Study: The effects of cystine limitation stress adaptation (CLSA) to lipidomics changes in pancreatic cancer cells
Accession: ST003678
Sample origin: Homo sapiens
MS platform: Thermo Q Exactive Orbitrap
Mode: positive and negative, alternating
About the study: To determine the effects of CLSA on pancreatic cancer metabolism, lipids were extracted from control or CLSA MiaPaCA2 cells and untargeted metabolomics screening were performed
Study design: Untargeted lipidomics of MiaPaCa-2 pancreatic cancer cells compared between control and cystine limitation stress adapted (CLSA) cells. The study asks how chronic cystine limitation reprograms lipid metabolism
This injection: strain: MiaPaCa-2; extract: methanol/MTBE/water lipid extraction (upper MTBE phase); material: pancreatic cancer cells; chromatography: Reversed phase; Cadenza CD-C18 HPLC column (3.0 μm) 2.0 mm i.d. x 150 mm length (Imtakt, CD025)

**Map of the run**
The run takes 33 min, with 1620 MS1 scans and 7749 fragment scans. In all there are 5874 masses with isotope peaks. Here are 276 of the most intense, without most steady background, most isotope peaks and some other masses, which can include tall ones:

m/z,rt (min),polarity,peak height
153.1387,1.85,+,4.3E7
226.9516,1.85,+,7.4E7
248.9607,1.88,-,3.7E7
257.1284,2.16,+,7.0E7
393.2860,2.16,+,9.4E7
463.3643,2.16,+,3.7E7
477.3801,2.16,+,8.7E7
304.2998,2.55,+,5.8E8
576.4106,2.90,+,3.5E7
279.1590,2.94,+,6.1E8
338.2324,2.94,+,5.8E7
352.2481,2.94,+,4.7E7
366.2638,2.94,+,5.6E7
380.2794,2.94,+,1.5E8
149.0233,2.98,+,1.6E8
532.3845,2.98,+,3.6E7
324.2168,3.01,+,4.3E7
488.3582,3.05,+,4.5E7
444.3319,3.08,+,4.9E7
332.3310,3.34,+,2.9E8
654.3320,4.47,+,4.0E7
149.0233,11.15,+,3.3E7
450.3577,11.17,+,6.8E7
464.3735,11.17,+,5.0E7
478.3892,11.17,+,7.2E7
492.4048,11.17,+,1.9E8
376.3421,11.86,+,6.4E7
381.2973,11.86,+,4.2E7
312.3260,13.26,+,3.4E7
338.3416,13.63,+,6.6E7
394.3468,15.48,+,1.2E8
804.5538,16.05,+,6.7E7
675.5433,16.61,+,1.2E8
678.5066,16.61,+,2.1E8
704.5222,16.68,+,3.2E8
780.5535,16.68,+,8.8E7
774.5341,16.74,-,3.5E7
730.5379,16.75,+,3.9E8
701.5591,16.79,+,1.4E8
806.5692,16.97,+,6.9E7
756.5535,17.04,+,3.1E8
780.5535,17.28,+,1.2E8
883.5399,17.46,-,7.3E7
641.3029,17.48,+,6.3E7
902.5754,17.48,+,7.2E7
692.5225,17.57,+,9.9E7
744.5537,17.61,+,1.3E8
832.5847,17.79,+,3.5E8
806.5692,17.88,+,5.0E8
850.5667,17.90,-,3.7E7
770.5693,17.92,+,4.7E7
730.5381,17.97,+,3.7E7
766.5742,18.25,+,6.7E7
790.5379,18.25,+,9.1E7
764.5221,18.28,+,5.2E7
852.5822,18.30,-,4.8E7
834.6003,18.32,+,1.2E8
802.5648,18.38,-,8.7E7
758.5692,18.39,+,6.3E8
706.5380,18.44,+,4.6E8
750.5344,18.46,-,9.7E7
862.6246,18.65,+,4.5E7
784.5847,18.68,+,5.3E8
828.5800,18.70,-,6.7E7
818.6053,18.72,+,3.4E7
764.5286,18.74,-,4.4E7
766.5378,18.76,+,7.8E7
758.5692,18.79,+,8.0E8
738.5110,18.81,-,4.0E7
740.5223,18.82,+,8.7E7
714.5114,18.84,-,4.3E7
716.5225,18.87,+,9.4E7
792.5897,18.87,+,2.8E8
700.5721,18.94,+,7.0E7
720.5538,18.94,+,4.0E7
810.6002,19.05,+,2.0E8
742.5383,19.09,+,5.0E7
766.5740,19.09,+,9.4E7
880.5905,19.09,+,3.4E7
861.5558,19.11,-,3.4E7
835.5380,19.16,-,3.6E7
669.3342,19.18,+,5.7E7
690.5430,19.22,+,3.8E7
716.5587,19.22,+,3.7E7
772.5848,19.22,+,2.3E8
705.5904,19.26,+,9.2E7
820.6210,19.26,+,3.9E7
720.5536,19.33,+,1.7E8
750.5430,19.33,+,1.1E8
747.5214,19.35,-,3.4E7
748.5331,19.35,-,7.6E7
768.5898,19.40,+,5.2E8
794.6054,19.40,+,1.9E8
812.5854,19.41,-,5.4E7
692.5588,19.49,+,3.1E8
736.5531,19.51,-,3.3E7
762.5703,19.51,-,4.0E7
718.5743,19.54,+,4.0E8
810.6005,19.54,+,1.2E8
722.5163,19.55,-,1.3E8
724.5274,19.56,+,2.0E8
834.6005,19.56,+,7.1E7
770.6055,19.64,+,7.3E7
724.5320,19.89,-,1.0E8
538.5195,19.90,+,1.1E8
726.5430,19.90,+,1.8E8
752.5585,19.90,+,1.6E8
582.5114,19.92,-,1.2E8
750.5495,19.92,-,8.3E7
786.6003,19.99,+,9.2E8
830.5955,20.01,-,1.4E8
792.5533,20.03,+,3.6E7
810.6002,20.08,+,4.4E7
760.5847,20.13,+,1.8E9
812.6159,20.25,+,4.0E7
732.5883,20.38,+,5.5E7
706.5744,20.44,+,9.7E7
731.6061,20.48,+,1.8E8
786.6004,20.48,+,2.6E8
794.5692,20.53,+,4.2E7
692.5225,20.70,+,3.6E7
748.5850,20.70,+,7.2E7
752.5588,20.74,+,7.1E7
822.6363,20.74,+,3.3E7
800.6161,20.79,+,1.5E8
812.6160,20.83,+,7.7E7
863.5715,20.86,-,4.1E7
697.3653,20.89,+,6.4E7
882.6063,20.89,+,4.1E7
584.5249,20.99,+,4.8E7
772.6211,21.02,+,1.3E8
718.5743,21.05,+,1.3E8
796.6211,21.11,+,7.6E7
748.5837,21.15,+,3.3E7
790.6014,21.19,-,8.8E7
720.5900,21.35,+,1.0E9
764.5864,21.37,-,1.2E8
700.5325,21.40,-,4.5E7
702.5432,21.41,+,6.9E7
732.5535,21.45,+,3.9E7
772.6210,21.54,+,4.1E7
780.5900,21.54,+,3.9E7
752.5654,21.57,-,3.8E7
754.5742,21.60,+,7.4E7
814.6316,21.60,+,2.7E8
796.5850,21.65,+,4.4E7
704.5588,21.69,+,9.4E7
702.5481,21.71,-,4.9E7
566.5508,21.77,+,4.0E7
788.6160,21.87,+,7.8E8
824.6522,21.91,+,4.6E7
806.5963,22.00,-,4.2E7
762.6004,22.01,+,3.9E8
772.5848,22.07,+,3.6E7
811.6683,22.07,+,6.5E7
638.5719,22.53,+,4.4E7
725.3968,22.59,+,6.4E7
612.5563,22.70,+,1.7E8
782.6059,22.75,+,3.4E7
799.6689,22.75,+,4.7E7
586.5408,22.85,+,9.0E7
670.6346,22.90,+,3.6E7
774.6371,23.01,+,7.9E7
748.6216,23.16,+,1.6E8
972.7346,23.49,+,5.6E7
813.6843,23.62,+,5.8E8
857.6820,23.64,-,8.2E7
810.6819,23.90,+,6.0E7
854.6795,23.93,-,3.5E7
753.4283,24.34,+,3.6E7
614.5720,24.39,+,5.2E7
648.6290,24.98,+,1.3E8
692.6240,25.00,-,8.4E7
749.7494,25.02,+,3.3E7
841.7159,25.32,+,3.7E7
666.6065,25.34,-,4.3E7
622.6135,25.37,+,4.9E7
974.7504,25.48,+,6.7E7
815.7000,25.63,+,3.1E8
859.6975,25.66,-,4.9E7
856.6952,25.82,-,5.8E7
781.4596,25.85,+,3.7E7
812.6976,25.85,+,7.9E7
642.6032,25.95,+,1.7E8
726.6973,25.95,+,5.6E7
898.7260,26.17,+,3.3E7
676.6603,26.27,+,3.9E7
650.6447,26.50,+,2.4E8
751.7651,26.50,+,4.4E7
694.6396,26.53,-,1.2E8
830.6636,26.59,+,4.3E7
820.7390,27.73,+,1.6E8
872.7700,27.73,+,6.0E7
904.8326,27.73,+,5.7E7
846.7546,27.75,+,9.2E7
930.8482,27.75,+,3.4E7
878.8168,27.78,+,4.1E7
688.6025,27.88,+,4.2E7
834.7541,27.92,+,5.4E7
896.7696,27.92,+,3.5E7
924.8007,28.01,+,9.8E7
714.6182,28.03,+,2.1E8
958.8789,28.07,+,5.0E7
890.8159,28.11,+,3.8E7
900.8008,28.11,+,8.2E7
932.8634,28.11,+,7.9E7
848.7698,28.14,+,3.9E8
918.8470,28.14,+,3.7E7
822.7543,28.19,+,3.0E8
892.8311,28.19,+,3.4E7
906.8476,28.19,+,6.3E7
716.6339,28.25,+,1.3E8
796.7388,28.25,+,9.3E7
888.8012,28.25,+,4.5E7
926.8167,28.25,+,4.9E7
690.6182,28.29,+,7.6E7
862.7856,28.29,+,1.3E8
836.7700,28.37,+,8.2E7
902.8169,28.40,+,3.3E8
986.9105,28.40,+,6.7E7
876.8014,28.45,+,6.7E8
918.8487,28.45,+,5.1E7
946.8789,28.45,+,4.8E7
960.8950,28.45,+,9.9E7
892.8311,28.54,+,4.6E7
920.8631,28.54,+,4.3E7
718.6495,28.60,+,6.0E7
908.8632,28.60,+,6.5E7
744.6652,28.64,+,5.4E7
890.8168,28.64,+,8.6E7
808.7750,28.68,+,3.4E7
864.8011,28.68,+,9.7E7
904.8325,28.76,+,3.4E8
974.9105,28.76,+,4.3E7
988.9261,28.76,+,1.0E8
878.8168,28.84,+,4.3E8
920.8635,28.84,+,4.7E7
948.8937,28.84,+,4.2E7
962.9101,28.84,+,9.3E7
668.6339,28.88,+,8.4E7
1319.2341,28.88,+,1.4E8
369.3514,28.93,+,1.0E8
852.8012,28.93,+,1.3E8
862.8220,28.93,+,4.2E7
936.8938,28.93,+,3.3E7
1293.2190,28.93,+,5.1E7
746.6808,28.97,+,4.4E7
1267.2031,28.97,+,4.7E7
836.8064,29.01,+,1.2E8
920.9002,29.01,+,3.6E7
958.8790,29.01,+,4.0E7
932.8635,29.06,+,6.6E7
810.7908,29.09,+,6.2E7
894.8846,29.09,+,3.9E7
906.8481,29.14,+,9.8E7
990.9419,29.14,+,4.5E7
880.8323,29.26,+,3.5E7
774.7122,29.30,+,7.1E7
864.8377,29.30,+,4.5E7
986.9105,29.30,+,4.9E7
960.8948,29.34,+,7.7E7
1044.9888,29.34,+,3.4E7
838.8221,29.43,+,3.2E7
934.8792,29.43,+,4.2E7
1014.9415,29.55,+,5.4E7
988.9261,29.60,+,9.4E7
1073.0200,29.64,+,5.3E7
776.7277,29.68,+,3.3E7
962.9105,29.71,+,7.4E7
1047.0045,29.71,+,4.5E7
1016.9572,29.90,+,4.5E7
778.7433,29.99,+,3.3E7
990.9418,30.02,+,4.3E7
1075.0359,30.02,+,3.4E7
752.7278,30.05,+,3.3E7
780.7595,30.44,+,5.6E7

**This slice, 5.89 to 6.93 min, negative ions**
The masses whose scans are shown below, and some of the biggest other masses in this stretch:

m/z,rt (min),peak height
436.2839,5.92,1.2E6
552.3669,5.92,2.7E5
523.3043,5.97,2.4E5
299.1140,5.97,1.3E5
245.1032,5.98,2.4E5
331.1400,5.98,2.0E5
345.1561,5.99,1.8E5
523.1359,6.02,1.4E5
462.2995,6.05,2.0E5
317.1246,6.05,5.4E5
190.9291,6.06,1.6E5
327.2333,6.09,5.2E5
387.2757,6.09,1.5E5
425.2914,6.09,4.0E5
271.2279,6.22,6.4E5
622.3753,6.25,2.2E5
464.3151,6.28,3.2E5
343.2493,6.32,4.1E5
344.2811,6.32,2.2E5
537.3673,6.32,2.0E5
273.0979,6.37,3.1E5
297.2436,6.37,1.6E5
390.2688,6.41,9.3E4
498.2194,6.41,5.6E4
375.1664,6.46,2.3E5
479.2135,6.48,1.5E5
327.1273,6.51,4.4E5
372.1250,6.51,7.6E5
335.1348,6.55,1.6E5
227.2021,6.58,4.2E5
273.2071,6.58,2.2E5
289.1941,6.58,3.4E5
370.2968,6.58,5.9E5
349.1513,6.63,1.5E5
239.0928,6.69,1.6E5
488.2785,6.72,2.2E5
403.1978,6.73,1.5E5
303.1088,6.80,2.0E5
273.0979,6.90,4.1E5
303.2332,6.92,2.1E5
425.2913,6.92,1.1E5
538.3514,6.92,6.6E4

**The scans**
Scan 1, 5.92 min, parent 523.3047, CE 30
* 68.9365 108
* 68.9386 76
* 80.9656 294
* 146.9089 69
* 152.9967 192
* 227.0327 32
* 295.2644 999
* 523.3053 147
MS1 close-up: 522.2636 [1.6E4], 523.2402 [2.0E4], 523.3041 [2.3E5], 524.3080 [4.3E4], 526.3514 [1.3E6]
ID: LPG 19:1, C25H49O9P, [M-H]-; lysophosphatidylglycerol by its class-specific fragments.
Annotated peaks:
  152.9967 = C3H6O5P-
  295.2644 = C19H35O2-
  523.3053 = precursor

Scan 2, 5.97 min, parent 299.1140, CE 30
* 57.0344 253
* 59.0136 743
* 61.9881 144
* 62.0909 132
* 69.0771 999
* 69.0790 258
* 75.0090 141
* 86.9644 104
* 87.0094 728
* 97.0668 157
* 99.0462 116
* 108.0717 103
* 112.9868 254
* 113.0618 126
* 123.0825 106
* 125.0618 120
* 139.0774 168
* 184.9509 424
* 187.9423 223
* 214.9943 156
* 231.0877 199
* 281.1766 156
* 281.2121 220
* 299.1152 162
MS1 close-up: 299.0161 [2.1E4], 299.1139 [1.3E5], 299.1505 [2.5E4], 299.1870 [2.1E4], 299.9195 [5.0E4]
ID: Ion formula probably C14H19O7-. This scan alone may not settle the call.

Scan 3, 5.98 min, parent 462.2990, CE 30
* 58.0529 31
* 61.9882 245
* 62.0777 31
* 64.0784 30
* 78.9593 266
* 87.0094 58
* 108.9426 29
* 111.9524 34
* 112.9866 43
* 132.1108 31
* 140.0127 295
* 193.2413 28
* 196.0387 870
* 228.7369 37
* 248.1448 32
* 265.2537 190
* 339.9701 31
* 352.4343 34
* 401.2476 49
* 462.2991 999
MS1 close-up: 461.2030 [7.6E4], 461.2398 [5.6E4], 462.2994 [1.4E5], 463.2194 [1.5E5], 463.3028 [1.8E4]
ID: Ion formula C23H45NO6P-; adduct and structure open. Estimated probability 0.99. Class: Glycerophospholipids.
Annotated peaks:
  78.9593 = O3P-
  87.0094 = C3H3O3-
  140.0127 = C2H7NO4P-
  196.0387 = C5H11NO5P-
  265.2537 = C18H33O-
  401.2476 = C21H38O5P-
  462.2991 = precursor

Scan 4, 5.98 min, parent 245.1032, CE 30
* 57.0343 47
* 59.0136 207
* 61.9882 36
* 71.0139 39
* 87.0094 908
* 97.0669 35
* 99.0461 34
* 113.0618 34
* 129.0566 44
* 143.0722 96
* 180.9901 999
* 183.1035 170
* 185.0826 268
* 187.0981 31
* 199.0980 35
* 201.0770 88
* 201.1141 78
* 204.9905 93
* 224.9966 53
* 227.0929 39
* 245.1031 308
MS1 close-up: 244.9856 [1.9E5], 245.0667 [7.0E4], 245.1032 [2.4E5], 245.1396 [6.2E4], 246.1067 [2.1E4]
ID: Ion formula C11H17O6-; adduct and structure open. Estimated probability 1.00. The spectrum may be mixed.
Annotated peaks:
  57.0343 = C3H5O-
  59.0136 = C2H3O2-
  87.0094 = C3H3O3-
  129.0566 = C6H9O3-
  143.0722 = C7H11O3-
  183.1035 = C10H15O3-
  185.0826 = C9H13O4-
  201.0770 = C9H13O5-
  201.1141 = C10H17O4-
  245.1031 = precursor

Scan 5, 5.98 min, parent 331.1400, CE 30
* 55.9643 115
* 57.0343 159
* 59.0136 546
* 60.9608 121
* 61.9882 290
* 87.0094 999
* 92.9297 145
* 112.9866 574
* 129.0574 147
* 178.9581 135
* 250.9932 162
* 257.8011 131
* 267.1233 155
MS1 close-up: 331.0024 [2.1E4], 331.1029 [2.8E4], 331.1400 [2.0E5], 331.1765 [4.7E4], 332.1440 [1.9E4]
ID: Mass differences fit CH2O2 + H2O to 267.1233. By mass alone: 87.0094 C3H3O3-, 59.0136 C2H3O2-, 57.0343 C3H5O-.

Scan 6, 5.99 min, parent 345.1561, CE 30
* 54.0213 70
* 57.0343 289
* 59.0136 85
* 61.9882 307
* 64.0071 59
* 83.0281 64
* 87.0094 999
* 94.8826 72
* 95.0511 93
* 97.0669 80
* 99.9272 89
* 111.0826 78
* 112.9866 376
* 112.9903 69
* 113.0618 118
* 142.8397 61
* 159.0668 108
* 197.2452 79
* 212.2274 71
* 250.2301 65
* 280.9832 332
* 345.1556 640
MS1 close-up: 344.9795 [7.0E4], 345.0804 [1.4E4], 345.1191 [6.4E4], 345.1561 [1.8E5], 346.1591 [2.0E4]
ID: Ion formula probably C16H25O8-. This spectrum alone may not be enough to confirm it. Estimated probability 0.67.
Annotated peaks:
  57.0343 = C3H5O-
  59.0136 = C2H3O2-
  87.0094 = C3H3O3-
  95.0511 = C6H7O-
  97.0669 = C6H9O-
  111.0826 = C7H11O-
  113.0618 = C6H9O2-
  159.0668 = C7H11O4-
  345.1556 = precursor

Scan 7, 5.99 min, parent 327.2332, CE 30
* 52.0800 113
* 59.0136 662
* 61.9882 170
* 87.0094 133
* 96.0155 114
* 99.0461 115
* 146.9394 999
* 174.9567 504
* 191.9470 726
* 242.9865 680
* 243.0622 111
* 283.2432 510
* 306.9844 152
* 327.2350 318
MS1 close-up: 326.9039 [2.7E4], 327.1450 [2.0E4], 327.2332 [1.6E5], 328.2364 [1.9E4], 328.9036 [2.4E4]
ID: Ion formula C22H31O2-; adduct and structure open.

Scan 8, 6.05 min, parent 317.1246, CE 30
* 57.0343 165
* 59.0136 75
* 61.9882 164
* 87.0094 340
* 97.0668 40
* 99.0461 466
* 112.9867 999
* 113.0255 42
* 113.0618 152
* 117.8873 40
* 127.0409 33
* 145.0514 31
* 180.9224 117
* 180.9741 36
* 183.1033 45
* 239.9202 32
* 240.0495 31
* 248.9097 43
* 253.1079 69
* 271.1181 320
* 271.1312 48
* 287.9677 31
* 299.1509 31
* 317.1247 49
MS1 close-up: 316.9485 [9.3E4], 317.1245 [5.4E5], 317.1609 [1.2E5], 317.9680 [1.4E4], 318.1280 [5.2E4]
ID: Ion formula probably C14H21O8-. This ion alone may not settle the call. Estimated probability 0.63.
Annotated peaks:
  57.0343 = C3H5O-
  59.0136 = C2H3O2-
  87.0094 = C3H3O3-
  97.0668 = C6H9O-
  99.0461 = C5H7O2-
  113.0618 = C6H9O2-
  183.1033 = C10H15O3-
  253.1079 = C13H17O5-
  271.1181 = C13H19O6-
  317.1247 = precursor

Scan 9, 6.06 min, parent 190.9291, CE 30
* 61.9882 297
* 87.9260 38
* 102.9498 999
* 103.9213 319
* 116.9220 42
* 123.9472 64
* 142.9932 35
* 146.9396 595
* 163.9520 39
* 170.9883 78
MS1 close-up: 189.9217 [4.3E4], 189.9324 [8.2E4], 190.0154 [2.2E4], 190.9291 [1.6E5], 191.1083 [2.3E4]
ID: Reads as inorganic or metal-containing ion. Estimated probability 0.80.

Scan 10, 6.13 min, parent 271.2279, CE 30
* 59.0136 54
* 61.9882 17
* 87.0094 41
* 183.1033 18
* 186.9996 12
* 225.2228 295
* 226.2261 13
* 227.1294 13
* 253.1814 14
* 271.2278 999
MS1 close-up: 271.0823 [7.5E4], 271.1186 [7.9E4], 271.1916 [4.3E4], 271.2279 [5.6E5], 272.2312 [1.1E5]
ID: Ion formula C16H31O3-; adduct and structure open. Estimated probability 1.00. Class: Fatty Acyls.
Annotated peaks:
  59.0136 = C2H3O2-
  87.0094 = C3H3O3-
  225.2228 = C15H29O-
  271.2278 = precursor

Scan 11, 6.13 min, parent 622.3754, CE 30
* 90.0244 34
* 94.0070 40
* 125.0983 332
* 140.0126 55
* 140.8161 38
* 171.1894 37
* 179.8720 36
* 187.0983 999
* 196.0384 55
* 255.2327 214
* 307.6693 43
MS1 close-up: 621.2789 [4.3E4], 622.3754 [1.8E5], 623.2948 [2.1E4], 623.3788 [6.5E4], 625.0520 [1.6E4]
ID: A weak lead: PE 25:1;O2, C30H58NO10P, [M-H]-. Estimated probability 0.62.
Annotated peaks:
  125.0983 = C8H13O-
  140.0126 = C2H7NO4P-
  187.0983 = C9H15O4-
  196.0384 = C5H11NO5P-
  255.2327 = C16H31O2-

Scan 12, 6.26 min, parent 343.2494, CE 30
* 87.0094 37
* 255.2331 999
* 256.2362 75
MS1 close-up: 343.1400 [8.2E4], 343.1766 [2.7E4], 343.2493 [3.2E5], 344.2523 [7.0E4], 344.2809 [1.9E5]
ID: Ion formula C19H35O5-; adduct and structure open. Estimated probability 1.00.
Annotated peaks:
  255.2331 = C16H31O2-

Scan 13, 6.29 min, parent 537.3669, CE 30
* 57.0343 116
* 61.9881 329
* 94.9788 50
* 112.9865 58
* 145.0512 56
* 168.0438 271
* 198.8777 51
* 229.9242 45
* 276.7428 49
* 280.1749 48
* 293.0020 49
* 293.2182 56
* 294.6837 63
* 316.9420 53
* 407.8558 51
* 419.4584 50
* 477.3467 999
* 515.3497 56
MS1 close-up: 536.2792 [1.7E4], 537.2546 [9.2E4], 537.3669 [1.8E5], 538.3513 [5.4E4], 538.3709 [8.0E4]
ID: Mass differences fit C2H4O2 to 477.3467. By mass alone: 57.0343 C3H5O-. Formula candidates: C26H54N2O7P- 0.38.

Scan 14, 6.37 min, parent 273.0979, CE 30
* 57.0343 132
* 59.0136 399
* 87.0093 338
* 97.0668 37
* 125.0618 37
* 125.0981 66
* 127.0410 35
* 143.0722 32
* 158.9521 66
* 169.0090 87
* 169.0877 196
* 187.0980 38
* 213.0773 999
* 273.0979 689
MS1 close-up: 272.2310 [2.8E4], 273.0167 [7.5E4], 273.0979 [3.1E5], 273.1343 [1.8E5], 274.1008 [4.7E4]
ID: Ion formula C12H17O7-; adduct and structure open. Estimated probability 0.99.
Annotated peaks:
  57.0343 = C3H5O-
  59.0136 = C2H3O2-
  87.0093 = C3H3O3-
  125.0981 = C8H13O-
  169.0877 = C9H13O3-
  213.0773 = C10H13O5-
  273.0979 = precursor

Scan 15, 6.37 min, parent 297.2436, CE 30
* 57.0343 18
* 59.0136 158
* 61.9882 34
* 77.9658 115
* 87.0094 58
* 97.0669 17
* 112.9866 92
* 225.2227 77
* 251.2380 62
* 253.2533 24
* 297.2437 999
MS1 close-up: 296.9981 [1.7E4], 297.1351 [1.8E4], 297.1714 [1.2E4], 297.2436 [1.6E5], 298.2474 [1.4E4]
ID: Ion formula C18H33O3-; adduct and structure open. Estimated probability 0.96.
Annotated peaks:
  57.0343 = C3H5O-
  59.0136 = C2H3O2-
  87.0094 = C3H3O3-
  97.0669 = C6H9O-
  225.2227 = C15H29O-
  251.2380 = C17H31O-
  253.2533 = C17H33O-
  297.2437 = precursor

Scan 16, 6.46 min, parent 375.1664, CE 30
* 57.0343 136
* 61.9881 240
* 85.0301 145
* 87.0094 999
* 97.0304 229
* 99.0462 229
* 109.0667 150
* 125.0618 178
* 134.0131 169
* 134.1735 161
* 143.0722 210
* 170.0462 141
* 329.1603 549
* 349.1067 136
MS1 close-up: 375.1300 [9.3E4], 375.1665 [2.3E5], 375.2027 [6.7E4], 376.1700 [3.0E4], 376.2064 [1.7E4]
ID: Mass differences fit CH2O2 to 329.1603. By mass alone: 143.0722 C7H11O3-, 87.0094 C3H3O3-, 85.0301 C4H5O2-, 57.0343 C3H5O-.

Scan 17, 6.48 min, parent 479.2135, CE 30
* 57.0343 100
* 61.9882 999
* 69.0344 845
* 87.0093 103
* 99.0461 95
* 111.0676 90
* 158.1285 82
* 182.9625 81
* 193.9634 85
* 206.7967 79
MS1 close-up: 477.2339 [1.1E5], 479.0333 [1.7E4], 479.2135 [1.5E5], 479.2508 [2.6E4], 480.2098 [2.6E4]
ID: By mass alone: 111.0676 C4H7N4-, 87.0093 C3H3O3-, 69.0344 C4H5O-, 57.0343 C3H5O-.

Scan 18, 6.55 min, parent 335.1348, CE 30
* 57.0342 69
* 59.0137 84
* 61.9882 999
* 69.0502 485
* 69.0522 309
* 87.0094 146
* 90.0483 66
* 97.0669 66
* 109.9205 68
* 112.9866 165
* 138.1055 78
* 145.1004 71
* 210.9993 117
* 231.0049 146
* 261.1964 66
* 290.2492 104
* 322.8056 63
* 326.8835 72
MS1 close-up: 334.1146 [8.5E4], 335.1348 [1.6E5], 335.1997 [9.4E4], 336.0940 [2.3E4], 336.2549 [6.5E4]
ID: Ion formula probably C14H23O9-. This ion alone may not settle the call. Much of the strong signal is not assigned to this ion.

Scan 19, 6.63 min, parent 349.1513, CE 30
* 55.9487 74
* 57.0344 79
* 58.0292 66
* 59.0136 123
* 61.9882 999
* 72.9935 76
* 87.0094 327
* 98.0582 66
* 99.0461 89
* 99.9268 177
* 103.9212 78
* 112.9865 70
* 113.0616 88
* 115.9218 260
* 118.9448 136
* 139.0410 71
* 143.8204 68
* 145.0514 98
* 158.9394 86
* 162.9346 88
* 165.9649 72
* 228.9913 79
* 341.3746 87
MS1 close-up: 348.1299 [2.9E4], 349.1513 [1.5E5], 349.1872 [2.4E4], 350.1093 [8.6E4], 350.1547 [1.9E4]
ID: By mass alone: 113.0616 C6H9O2-, 87.0094 C3H3O3-, 72.9935 C2HO3-, 59.0136 C2H3O2-, 58.0292 C2H4NO-, 57.0344 C3H5O-. Formula candidates: C16H21N4O5- 0.22.

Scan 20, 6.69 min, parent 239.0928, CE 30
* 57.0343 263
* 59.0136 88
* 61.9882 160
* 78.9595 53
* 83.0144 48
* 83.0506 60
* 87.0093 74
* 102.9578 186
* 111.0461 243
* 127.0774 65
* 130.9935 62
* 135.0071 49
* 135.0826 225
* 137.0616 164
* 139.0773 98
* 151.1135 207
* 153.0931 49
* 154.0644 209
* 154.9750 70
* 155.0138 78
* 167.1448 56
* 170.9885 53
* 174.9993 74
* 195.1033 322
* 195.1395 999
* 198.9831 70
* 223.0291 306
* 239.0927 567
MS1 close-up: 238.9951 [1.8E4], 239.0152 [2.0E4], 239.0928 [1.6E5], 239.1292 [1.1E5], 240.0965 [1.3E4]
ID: Ion formula probably C12H15O5-. This ion alone may not settle the call.

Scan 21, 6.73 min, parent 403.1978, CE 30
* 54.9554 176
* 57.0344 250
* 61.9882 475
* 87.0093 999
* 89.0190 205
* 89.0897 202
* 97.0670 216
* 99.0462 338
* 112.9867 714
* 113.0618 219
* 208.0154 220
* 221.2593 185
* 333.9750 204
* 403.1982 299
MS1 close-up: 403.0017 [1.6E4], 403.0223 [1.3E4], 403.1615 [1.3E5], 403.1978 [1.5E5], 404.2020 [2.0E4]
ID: By mass alone: 87.0093 C3H3O3-, 57.0344 C3H5O-. The spectrum may be mixed.

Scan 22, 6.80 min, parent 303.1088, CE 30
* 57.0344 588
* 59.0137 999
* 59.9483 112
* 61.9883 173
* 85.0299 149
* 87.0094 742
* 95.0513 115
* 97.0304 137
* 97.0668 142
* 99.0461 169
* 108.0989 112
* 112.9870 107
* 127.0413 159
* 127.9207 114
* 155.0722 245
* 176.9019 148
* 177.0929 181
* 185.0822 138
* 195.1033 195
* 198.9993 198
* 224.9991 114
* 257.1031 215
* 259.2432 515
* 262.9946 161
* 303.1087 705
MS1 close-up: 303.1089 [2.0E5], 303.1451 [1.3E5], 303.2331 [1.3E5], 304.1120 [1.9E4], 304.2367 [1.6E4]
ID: Ion formula C13H19O8-; adduct and structure open. Estimated probability 0.99.
Annotated peaks:
  57.0344 = C3H5O-
  59.0137 = C2H3O2-
  85.0299 = C4H5O2-
  87.0094 = C3H3O3-
  95.0513 = C6H7O-
  97.0304 = C5H5O2-
  97.0668 = C6H9O-
  99.0461 = C5H7O2-
  155.0722 = C8H11O3-
  177.0929 = C11H13O2-
  185.0822 = C9H13O4-
  195.1033 = C11H15O3-
  257.1031 = C12H17O6-
  303.1087 = precursor

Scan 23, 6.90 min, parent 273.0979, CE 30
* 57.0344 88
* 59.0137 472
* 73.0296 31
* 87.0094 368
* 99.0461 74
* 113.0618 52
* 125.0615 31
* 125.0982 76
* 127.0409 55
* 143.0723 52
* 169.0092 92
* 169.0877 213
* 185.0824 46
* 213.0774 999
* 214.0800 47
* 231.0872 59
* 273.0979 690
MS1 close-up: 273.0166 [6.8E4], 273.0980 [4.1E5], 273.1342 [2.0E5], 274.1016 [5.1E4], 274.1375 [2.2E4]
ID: Ion formula C12H17O7-; adduct and structure open. Estimated probability 0.99.
Annotated peaks:
  57.0344 = C3H5O-
  59.0137 = C2H3O2-
  87.0094 = C3H3O3-
  99.0461 = C5H7O2-
  113.0618 = C6H9O2-
  125.0982 = C8H13O-
  127.0409 = C6H7O3-
  143.0723 = C7H11O3-
  169.0877 = C9H13O3-
  185.0824 = C9H13O4-
  213.0774 = C10H13O5-
  231.0872 = C10H15O6-
  273.0979 = precursor

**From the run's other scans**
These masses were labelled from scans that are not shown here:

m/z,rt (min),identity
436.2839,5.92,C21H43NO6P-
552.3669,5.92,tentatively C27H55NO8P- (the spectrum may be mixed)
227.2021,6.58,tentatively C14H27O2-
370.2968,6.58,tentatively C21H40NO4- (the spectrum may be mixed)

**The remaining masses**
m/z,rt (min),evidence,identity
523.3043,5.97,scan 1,"LPG 19:1, C25H49O9P [M-H]-"
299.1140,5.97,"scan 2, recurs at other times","tentatively C14H19O7- (perhaps background, or a peak's tail)"
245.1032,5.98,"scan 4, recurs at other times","C11H17O6- (the spectrum may be mixed) (perhaps background, or a peak's tail)"
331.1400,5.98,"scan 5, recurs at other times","unassigned (perhaps background, or a peak's tail)"
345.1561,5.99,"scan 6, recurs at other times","tentatively C16H25O8- (perhaps background, or a peak's tail)"
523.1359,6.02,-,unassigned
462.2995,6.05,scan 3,C23H45NO6P-
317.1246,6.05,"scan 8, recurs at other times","tentatively C14H21O8- (perhaps background, or a peak's tail)"
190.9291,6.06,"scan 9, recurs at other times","probably an inorganic or metal-containing ion (perhaps background, or a peak's tail)"
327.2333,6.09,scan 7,probably C22H31O2-
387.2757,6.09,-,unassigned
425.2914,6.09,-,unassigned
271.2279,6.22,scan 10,C16H31O3-
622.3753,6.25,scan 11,"tentatively PE 25:1;O2, C30H58NO10P [M-H]-"
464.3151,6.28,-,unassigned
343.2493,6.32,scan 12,C19H35O5-
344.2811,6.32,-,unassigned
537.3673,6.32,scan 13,unassigned
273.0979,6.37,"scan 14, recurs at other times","C12H17O7- (perhaps background, or a peak's tail)"
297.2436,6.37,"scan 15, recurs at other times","C18H33O3- (perhaps background, or a peak's tail)"
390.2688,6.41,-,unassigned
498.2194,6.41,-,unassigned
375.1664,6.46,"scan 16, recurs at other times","unassigned (perhaps background, or a peak's tail)"
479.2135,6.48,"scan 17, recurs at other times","unassigned (perhaps background, or a peak's tail)"
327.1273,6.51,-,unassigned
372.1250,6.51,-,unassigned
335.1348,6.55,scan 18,tentatively C14H23O9- (the spectrum may be mixed)
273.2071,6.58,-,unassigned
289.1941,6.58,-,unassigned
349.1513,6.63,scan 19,unassigned
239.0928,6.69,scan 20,tentatively C12H15O5-
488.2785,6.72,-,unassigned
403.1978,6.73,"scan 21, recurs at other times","unassigned (perhaps background, or a peak's tail)"
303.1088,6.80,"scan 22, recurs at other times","C13H19O8- (perhaps background, or a peak's tail)"
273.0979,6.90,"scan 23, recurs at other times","C12H17O7- (perhaps background, or a peak's tail)"
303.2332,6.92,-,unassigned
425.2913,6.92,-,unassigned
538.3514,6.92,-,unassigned